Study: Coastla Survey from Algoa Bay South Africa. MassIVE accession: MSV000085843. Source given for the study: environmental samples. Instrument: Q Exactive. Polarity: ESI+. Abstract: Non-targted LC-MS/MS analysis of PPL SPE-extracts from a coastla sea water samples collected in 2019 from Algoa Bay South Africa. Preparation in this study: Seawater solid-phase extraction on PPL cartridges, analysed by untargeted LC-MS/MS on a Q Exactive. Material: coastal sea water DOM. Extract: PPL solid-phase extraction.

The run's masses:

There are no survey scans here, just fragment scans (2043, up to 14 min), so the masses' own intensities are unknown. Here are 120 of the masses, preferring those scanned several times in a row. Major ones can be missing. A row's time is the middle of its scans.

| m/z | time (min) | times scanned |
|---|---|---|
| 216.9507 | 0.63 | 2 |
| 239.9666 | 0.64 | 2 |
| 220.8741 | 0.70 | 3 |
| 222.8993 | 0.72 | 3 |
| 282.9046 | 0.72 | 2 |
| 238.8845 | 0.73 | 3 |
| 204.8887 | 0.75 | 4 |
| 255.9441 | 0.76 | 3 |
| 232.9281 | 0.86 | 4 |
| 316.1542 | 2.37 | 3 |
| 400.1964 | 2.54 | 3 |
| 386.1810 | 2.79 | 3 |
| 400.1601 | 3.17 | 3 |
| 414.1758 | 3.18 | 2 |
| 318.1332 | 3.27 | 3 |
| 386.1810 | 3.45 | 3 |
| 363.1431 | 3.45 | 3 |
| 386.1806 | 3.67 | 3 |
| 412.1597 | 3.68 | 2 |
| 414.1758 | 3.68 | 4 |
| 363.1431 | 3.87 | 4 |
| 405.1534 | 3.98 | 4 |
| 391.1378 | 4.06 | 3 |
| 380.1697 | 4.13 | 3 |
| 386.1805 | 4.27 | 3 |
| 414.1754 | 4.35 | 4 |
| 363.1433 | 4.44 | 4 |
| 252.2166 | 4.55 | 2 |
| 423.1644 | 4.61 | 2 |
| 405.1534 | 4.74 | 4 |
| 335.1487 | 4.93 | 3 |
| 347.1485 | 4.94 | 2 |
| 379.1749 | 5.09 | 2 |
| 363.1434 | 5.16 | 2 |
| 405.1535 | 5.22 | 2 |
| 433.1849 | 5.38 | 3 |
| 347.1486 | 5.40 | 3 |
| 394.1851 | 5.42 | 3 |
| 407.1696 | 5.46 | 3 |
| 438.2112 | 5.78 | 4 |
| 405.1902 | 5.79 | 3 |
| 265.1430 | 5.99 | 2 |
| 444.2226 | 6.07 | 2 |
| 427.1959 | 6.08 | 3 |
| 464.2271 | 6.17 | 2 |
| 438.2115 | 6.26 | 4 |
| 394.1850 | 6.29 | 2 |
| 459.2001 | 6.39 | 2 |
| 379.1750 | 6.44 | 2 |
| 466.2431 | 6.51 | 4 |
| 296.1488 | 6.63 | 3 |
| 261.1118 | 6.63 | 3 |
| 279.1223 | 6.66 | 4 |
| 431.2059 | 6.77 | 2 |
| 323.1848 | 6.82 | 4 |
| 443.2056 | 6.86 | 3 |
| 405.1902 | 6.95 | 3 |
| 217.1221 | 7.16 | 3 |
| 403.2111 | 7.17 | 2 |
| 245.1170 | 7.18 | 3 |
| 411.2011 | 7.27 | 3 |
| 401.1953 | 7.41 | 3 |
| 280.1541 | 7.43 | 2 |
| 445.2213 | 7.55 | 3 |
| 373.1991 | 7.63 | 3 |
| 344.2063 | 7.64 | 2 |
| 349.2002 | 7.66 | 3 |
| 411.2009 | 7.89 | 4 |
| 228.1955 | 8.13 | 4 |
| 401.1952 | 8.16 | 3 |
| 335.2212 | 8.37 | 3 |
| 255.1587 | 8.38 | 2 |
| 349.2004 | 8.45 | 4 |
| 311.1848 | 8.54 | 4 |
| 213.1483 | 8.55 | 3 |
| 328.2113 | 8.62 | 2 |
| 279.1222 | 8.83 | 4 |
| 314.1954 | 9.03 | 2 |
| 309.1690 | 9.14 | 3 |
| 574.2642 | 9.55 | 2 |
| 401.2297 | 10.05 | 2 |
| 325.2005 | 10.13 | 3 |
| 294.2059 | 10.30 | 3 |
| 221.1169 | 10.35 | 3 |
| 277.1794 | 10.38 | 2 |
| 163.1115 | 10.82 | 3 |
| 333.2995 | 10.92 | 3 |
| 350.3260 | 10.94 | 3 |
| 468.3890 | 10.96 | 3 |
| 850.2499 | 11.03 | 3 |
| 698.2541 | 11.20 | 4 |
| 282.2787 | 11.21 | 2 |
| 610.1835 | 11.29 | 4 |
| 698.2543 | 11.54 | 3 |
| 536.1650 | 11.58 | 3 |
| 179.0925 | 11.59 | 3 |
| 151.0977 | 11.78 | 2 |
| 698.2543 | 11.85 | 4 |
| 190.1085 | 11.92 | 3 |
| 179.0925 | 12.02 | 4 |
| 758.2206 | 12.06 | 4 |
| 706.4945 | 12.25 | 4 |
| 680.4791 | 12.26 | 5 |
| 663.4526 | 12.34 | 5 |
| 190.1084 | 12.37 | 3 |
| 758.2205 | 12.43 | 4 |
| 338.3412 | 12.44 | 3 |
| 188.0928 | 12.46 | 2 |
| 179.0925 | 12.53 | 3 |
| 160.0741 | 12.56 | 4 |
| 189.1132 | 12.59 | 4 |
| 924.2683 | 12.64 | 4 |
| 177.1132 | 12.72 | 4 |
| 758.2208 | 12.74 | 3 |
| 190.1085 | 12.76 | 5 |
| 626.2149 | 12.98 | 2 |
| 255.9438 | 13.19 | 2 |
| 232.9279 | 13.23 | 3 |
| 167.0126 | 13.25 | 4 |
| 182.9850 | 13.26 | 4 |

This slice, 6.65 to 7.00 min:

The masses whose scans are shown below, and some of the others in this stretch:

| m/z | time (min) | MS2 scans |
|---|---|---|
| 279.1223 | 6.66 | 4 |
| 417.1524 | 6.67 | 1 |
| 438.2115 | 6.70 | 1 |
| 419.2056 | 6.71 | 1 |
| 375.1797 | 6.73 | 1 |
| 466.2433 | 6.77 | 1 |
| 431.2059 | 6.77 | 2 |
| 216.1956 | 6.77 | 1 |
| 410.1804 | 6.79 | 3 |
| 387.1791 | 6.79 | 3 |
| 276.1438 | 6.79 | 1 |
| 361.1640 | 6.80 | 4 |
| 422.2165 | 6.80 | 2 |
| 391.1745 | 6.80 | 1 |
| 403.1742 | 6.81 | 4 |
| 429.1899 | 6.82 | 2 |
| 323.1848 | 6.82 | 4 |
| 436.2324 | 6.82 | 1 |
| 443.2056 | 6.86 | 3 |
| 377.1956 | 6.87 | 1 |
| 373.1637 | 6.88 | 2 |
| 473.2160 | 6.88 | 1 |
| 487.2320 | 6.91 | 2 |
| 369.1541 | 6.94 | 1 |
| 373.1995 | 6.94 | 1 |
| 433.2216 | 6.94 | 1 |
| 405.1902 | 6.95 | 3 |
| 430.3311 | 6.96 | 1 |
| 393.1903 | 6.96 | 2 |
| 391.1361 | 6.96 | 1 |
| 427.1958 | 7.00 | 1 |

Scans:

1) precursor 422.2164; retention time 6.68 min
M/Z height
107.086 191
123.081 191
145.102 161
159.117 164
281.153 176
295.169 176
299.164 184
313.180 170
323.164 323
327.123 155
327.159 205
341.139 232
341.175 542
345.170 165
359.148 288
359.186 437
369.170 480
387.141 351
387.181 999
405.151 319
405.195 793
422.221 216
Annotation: C22H32NO7+; most likely C22H28O7 as [M+NH4]+. No structure assigned.
Assigned peaks: m/z 422.221 C22H32NO7+ (precursor) | m/z 387.181 C22H27O6+ (loss of H2O + NH3) | m/z 369.170 C22H25O5+ (loss of 2 H2O + NH3) | m/z 359.186 C21H27O5+ (loss of CH5NO2) | m/z 345.170 C20H25O5+ (loss of C2H7NO2) | m/z 341.175 C21H25O4+ | m/z 341.139 C20H21O5+ | m/z 327.159 C20H23O4+ | m/z 327.123 C19H19O5+ | m/z 323.164 C21H23O3+ | m/z 313.180 C20H25O3+ | m/z 299.164 C19H23O3+ | m/z 295.169 C20H23O2+ | m/z 159.117 C12H15+ | m/z 123.081 C8H11O+ | m/z 107.086 C8H11+

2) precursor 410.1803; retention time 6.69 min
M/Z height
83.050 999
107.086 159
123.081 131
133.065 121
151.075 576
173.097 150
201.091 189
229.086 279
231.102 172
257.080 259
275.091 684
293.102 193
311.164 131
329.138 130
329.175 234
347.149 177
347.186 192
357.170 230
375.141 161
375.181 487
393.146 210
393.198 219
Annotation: C20H28NO8+; most likely C20H24O8 as [M+NH4]+. No structure assigned.
Assigned peaks: m/z 347.149 C19H23O6+ (loss of CH5NO2) | m/z 293.102 C15H17O6+ | m/z 275.091 C15H15O5+ | m/z 231.102 C14H15O3+ | m/z 229.086 C14H13O3+ | m/z 201.091 C13H13O2+ | m/z 173.097 C12H13O+ | m/z 151.075 C9H11O2+ | m/z 133.065 C9H9O+ | m/z 123.081 C8H11O+ | m/z 107.086 C8H11+ | m/z 83.050 C5H7O+

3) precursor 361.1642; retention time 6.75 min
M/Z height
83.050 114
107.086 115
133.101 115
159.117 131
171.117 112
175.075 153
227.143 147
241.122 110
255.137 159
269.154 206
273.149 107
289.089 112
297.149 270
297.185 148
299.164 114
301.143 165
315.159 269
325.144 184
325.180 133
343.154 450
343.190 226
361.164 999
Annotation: Ion formula C20H25O6+; adduct and structure open.
Assigned peaks: m/z 361.164 C20H25O6+ (precursor) | m/z 343.154 C20H23O5+ (loss of H2O) | m/z 325.144 C20H21O4+ (loss of 2 H2O) | m/z 315.159 C19H23O4+ (loss of CH2O2) | m/z 301.143 C18H21O4+ (loss of C2H4O2) | m/z 299.164 C19H23O3+ (loss of CH2O3) | m/z 297.149 C19H21O3+ (loss of CH2O2 + H2O) | m/z 273.149 C17H21O3+ (loss of C3H4O3) | m/z 269.154 C18H21O2+ (loss of C2H4O4) | m/z 241.122 C16H17O2+ | m/z 227.143 C16H19O+ | m/z 175.075 C11H11O2+ | m/z 171.117 C13H15+ | m/z 159.117 C12H15+ | m/z 107.086 C8H11+ | m/z 83.050 C5H7O+

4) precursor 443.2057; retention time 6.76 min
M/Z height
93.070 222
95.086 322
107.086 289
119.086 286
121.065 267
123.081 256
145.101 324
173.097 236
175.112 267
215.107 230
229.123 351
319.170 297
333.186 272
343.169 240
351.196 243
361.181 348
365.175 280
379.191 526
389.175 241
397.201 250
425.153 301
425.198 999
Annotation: Ion formula C25H31O7+; adduct and structure open.
Assigned peaks: m/z 425.198 C25H29O6+ (loss of H2O) | m/z 397.201 C24H29O5+ (loss of CH2O2) | m/z 389.175 C25H25O4+ (loss of 3 H2O) | m/z 379.191 C24H27O4+ (loss of CH2O2 + H2O) | m/z 365.175 C23H25O4+ (loss of C2H6O3) | m/z 361.181 C24H25O3+ | m/z 351.196 C23H27O3+ (loss of C2H4O4) | m/z 333.186 C23H25O2+ | m/z 319.170 C22H23O2+ | m/z 229.123 C15H17O2+ | m/z 215.107 C14H15O2+ | m/z 175.112 C12H15O+ | m/z 173.097 C12H13O+ | m/z 123.081 C8H11O+ | m/z 121.065 C8H9O+ | m/z 119.086 C9H11+ | m/z 107.086 C8H11+ | m/z 95.086 C7H11+ | m/z 93.070 C7H9+

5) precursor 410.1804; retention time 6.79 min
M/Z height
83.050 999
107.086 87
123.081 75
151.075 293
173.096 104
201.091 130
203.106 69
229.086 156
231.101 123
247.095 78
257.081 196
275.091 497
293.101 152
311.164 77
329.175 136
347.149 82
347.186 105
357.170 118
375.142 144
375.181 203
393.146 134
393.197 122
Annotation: C20H28NO8+; most likely C20H24O8 as [M+NH4]+. No structure assigned.
Assigned peaks: m/z 275.091 C15H15O5+ | m/z 231.101 C14H15O3+ | m/z 229.086 C14H13O3+ | m/z 203.106 C13H15O2+ | m/z 201.091 C13H13O2+ | m/z 173.096 C12H13O+ | m/z 151.075 C9H11O2+ | m/z 123.081 C8H11O+ | m/z 107.086 C8H11+ | m/z 83.050 C5H7O+

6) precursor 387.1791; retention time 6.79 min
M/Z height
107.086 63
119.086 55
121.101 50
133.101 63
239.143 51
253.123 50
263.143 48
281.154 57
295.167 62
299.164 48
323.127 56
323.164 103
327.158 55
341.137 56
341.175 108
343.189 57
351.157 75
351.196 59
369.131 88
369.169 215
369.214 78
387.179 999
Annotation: Tentative composition C22H27O6+.
Assigned peaks: m/z 387.179 C22H27O6+ (precursor) | m/z 341.175 C21H25O4+ (loss of CH2O2) | m/z 323.164 C21H23O3+ (loss of CH2O2 + H2O) | m/z 281.154 C19H21O2+ | m/z 263.143 C19H19O+ | m/z 253.123 C17H17O2+ | m/z 239.143 C17H19O+ | m/z 121.101 C9H13+ | m/z 119.086 C9H11+ | m/z 107.086 C8H11+

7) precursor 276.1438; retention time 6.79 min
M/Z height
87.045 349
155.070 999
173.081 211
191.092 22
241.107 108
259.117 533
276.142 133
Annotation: Ion formula C12H22NO6+; adduct and structure open.
Assigned peaks: m/z 276.142 C12H22NO6+ (precursor) | m/z 259.117 C12H19O6+ (loss of NH3) | m/z 241.107 C12H17O5+ (loss of H2O + NH3) | m/z 173.081 C8H13O4+ | m/z 155.070 C8H11O3+ | m/z 87.045 C4H7O2+

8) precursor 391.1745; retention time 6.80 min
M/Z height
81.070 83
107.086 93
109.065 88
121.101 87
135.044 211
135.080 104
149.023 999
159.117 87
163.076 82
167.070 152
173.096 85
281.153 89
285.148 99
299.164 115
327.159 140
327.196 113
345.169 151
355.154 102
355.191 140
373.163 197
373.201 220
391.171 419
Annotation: C21H27O7+; most likely C21H26O7 as [M+H]+. No structure assigned.
Assigned peaks: m/z 327.159 C20H23O4+ (loss of CH2O2 + H2O) | m/z 173.096 C12H13O+ | m/z 167.070 C9H11O3+ | m/z 163.076 C10H11O2+ | m/z 159.117 C12H15+ | m/z 149.023 C8H5O3+ | m/z 135.044 C8H7O2+ | m/z 121.101 C9H13+ | m/z 109.065 C7H9O+ | m/z 107.086 C8H11+ | m/z 81.070 C6H9+

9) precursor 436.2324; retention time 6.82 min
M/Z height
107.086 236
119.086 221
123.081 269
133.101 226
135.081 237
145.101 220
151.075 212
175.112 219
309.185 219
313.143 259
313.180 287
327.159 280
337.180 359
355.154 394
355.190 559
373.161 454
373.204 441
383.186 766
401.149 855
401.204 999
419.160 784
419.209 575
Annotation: C23H34NO7+; most likely C23H30O7 as [M+NH4]+. No structure assigned.
Assigned peaks: m/z 419.209 C23H31O7+ (loss of NH3) | m/z 383.186 C23H27O5+ (loss of 2 H2O + NH3) | m/z 355.190 C22H27O4+ | m/z 355.154 C21H23O5+ | m/z 337.180 C22H25O3+ | m/z 327.159 C20H23O4+ | m/z 313.180 C20H25O3+ | m/z 309.185 C21H25O2+ | m/z 175.112 C12H15O+ | m/z 151.075 C9H11O2+ | m/z 123.081 C8H11O+ | m/z 119.086 C9H11+ | m/z 107.086 C8H11+

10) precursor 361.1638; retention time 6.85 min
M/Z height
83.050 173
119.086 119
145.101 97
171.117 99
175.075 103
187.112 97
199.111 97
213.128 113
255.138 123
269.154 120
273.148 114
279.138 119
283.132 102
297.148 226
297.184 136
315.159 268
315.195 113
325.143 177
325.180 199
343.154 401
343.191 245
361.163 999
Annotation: Neutral losses: H2O to 343.154, 2 H2O to 325.143, CH2O2 to 315.159, CH2O2 + H2O to 297.148. Small ions: 171.117 C13H15+, 119.086 C9H11+, 83.050 C5H7O+.

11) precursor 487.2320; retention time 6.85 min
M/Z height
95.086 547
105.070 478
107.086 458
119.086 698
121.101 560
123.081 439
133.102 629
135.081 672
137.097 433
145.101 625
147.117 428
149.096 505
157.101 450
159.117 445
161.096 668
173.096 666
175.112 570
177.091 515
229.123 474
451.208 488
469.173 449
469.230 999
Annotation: Ion formula C27H35O8+; adduct and structure open.
Assigned peaks: m/z 229.123 C15H17O2+ | m/z 177.091 C11H13O2+ | m/z 175.112 C12H15O+ | m/z 173.096 C12H13O+ | m/z 161.096 C11H13O+ | m/z 159.117 C12H15+ | m/z 157.101 C12H13+ | m/z 149.096 C10H13O+ | m/z 147.117 C11H15+ | m/z 137.097 C9H13O+ | m/z 123.081 C8H11O+ | m/z 121.101 C9H13+ | m/z 119.086 C9H11+ | m/z 107.086 C8H11+ | m/z 105.070 C8H9+ | m/z 95.086 C7H11+

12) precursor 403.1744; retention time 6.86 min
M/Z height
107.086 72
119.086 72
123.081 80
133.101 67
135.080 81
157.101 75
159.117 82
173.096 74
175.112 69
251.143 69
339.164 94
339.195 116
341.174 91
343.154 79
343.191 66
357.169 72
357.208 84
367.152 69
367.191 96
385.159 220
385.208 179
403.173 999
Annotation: Neutral losses: C2H4O2 to 343.154. Small ions: 157.101 C12H13+, 123.081 C8H11O+, 119.086 C9H11+, 107.086 C8H11+.

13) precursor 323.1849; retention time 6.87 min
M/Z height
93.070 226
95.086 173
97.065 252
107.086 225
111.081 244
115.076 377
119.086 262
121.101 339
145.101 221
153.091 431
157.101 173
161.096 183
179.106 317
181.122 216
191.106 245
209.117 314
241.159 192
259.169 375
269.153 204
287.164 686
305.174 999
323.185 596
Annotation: C18H27O5+; most likely C18H26O5 as [M+H]+. No structure assigned.
Assigned peaks: m/z 323.185 C18H27O5+ (precursor) | m/z 259.169 C17H23O2+ (loss of CH2O2 + H2O) | m/z 241.159 C17H21O+ | m/z 191.106 C12H15O2+ | m/z 181.122 C11H17O2+ | m/z 179.106 C11H15O2+ | m/z 161.096 C11H13O+ | m/z 157.101 C12H13+ | m/z 153.091 C9H13O2+ | m/z 121.101 C9H13+ | m/z 119.086 C9H11+ | m/z 115.076 C6H11O2+ | m/z 111.081 C7H11O+ | m/z 107.086 C8H11+ | m/z 97.065 C6H9O+ | m/z 95.086 C7H11+ | m/z 93.070 C7H9+
Ranked candidates for C18H26O5 [M+H]+: CC=CCC1C(=O)OC2OC3(C)CCC4C(C)CCC1C24OO3, p=41% | C=C1COC2OC3OC4(C)CCC5C(C)CCC(C12C)C35OO4, p=11% | C=CCC1(C)C(=O)OC2OC3(C)CCC4C(C)CCC1C24OO3, p=5% | other, p=43%

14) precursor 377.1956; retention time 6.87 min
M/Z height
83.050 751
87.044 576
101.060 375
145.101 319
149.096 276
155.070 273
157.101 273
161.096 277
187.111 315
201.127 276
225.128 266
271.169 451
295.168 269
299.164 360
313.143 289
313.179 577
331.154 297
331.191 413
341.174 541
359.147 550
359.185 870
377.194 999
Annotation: Neutral losses: H2O to 359.185, CH2O2 to 331.191, C2H6O to 331.154. Small ions: 157.101 C12H13+, 155.070 C8H11O3+, 149.096 C10H13O+, 101.060 C5H9O2+, 87.044 C4H7O2+, 83.050 C5H7O+.

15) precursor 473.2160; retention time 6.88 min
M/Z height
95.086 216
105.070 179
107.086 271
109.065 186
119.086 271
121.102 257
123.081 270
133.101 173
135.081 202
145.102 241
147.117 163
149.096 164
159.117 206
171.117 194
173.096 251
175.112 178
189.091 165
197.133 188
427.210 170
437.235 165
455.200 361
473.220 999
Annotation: Ion formula C26H33O8+; adduct and structure open.
Assigned peaks: m/z 473.220 C26H33O8+ (precursor) | m/z 197.133 C15H17+ | m/z 189.091 C12H13O2+ | m/z 175.112 C12H15O+ | m/z 173.096 C12H13O+ | m/z 171.117 C13H15+ | m/z 159.117 C12H15+ | m/z 149.096 C10H13O+ | m/z 147.117 C11H15+ | m/z 123.081 C8H11O+ | m/z 121.102 C9H13+ | m/z 119.086 C9H11+ | m/z 109.065 C7H9O+ | m/z 107.086 C8H11+ | m/z 105.070 C8H9+ | m/z 95.086 C7H11+

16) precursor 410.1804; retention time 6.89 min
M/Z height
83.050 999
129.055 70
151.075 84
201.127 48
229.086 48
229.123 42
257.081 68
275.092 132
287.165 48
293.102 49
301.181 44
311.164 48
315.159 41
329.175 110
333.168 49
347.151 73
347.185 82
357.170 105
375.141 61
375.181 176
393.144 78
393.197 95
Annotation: C20H28NO8+; most likely C20H24O8 as [M+NH4]+. No structure assigned.
Assigned peaks: m/z 315.159 C19H23O4+ (loss of CH5NO4) | m/z 301.181 C19H25O3+ | m/z 293.102 C15H17O6+ | m/z 287.165 C18H23O3+ | m/z 275.092 C15H15O5+ | m/z 229.123 C15H17O2+ | m/z 229.086 C14H13O3+ | m/z 201.127 C14H17O+ | m/z 151.075 C9H11O2+ | m/z 129.055 C6H9O3+ | m/z 83.050 C5H7O+

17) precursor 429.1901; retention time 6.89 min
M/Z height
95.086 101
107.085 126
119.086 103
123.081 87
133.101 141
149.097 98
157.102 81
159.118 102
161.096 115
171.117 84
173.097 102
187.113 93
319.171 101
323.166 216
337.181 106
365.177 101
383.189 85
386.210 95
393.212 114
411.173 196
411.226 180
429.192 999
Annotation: C24H29O7+; most likely C24H28O7 as [M+H]+. No structure assigned.
Assigned peaks: m/z 429.192 C24H29O7+ (precursor) | m/z 337.181 C22H25O3+ (loss of C2H4O4) | m/z 187.113 C13H15O+ | m/z 173.097 C12H13O+ | m/z 171.117 C13H15+ | m/z 161.096 C11H13O+ | m/z 159.118 C12H15+ | m/z 157.102 C12H13+ | m/z 149.097 C10H13O+ | m/z 123.081 C8H11O+ | m/z 119.086 C9H11+ | m/z 107.085 C8H11+ | m/z 95.086 C7H11+

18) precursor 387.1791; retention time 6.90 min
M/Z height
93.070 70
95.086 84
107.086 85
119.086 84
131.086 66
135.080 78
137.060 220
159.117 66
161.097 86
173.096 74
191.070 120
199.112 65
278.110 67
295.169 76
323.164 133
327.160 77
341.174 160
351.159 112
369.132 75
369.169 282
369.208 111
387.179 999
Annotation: Ion formula C22H27O6+; adduct and structure open.
Assigned peaks: m/z 387.179 C22H27O6+ (precursor) | m/z 369.169 C22H25O5+ (loss of H2O) | m/z 351.159 C22H23O4+ (loss of 2 H2O) | m/z 341.174 C21H25O4+ (loss of CH2O2) | m/z 327.160 C20H23O4+ (loss of C2H4O2) | m/z 323.164 C21H23O3+ (loss of CH2O2 + H2O) | m/z 199.112 C14H15O+ | m/z 191.070 C11H11O3+ | m/z 173.096 C12H13O+ | m/z 161.097 C11H13O+ | m/z 159.117 C12H15+ | m/z 137.060 C8H9O2+ | m/z 131.086 C10H11+ | m/z 119.086 C9H11+ | m/z 107.086 C8H11+ | m/z 95.086 C7H11+ | m/z 93.070 C7H9+

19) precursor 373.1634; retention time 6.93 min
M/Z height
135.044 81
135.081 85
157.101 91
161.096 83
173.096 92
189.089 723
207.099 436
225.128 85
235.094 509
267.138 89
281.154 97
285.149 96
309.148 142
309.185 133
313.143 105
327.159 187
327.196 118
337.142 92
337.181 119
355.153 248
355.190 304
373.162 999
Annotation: Neutral losses: H2O to 355.153, CH2O2 to 327.159, C2H4O2 to 313.143, CH2O2 + H2O to 309.148. Small ions: 157.101 C12H13+.

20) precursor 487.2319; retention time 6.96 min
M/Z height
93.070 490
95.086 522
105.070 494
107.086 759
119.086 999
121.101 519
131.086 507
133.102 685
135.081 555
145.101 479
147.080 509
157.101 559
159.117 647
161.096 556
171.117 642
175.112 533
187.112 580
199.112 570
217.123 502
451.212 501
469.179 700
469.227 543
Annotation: Ion formula C27H35O8+; adduct and structure open.
Assigned peaks: m/z 451.212 C27H31O6+ (loss of 2 H2O) | m/z 217.123 C14H17O2+ | m/z 199.112 C14H15O+ | m/z 187.112 C13H15O+ | m/z 175.112 C12H15O+ | m/z 171.117 C13H15+ | m/z 161.096 C11H13O+ | m/z 159.117 C12H15+ | m/z 157.101 C12H13+ | m/z 147.080 C10H11O+ | m/z 131.086 C10H11+ | m/z 121.101 C9H13+ | m/z 119.086 C9H11+ | m/z 107.086 C8H11+ | m/z 105.070 C8H9+ | m/z 95.086 C7H11+ | m/z 93.070 C7H9+

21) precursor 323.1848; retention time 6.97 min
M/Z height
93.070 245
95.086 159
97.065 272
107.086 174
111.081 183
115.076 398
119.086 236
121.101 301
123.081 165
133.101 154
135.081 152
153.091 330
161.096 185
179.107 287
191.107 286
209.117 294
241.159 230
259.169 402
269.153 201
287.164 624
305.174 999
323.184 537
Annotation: C18H27O5+; most likely C18H26O5 as [M+H]+. No structure assigned.
Assigned peaks: m/z 323.184 C18H27O5+ (precursor) | m/z 287.164 C18H23O3+ (loss of 2 H2O) | m/z 259.169 C17H23O2+ (loss of CH2O2 + H2O) | m/z 241.159 C17H21O+ | m/z 209.117 C12H17O3+ | m/z 191.107 C12H15O2+ | m/z 179.107 C11H15O2+ | m/z 161.096 C11H13O+ | m/z 153.091 C9H13O2+ | m/z 123.081 C8H11O+ | m/z 121.101 C9H13+ | m/z 119.086 C9H11+ | m/z 115.076 C6H11O2+ | m/z 111.081 C7H11O+ | m/z 107.086 C8H11+ | m/z 97.065 C6H9O+ | m/z 95.086 C7H11+ | m/z 93.070 C7H9+
Ranked candidates for C18H26O5 [M+H]+: CC=CCC1C(=O)OC2OC3(C)CCC4C(C)CCC1C24OO3, p=22% | C=C1COC2OC3OC4(C)CCC5C(C)CCC(C12C)C35OO4, p=4% | other, p=74%

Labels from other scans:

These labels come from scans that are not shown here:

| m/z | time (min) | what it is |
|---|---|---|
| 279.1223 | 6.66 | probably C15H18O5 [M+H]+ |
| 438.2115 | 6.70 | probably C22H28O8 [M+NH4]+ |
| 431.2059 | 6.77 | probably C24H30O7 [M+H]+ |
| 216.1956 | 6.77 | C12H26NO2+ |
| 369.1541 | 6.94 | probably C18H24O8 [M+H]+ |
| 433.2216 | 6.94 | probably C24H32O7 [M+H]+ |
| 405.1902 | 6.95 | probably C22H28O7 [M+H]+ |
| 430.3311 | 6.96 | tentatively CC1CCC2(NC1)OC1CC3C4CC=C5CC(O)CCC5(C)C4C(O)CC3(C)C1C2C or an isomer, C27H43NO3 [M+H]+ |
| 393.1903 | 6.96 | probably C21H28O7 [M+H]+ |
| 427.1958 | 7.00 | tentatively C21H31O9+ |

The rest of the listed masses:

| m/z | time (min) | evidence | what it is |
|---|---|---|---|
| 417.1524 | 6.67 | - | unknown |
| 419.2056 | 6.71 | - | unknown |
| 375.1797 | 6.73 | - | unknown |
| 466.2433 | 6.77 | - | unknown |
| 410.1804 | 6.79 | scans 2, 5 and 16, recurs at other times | probably C20H24O8 [M+NH4]+ (perhaps background, or a peak's tail) |
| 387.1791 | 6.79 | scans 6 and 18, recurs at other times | tentatively C22H27O6+ (perhaps background, or a peak's tail) |
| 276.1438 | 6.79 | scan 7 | C12H22NO6+ |
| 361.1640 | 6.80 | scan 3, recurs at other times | C20H25O6+ (perhaps background, or a peak's tail) |
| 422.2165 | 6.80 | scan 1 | probably C22H28O7 [M+NH4]+ |
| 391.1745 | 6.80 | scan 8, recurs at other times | probably C21H26O7 [M+H]+ (perhaps background, or a peak's tail) |
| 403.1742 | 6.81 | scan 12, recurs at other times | unknown (perhaps background, or a peak's tail) |
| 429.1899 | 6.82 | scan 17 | probably C24H28O7 [M+H]+ |
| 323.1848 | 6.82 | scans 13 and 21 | probably C18H26O5 [M+H]+ |
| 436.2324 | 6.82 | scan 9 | probably C23H30O7 [M+NH4]+ |
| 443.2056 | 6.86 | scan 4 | C25H31O7+ |
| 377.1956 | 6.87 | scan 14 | unknown |
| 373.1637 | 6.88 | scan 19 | unknown |
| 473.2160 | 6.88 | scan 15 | C26H33O8+ |
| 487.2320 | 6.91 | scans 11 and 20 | C27H35O8+ |
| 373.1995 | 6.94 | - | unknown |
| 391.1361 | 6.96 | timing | probably [M+Na]+ of the molecule that gives 369.1541 (C18H24O8) |

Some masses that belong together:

- At 6.94 min, 2 masses probably come from one molecule, C18H24O8: 369.1541 [M+H]+ and 391.1361 [M+Na]+.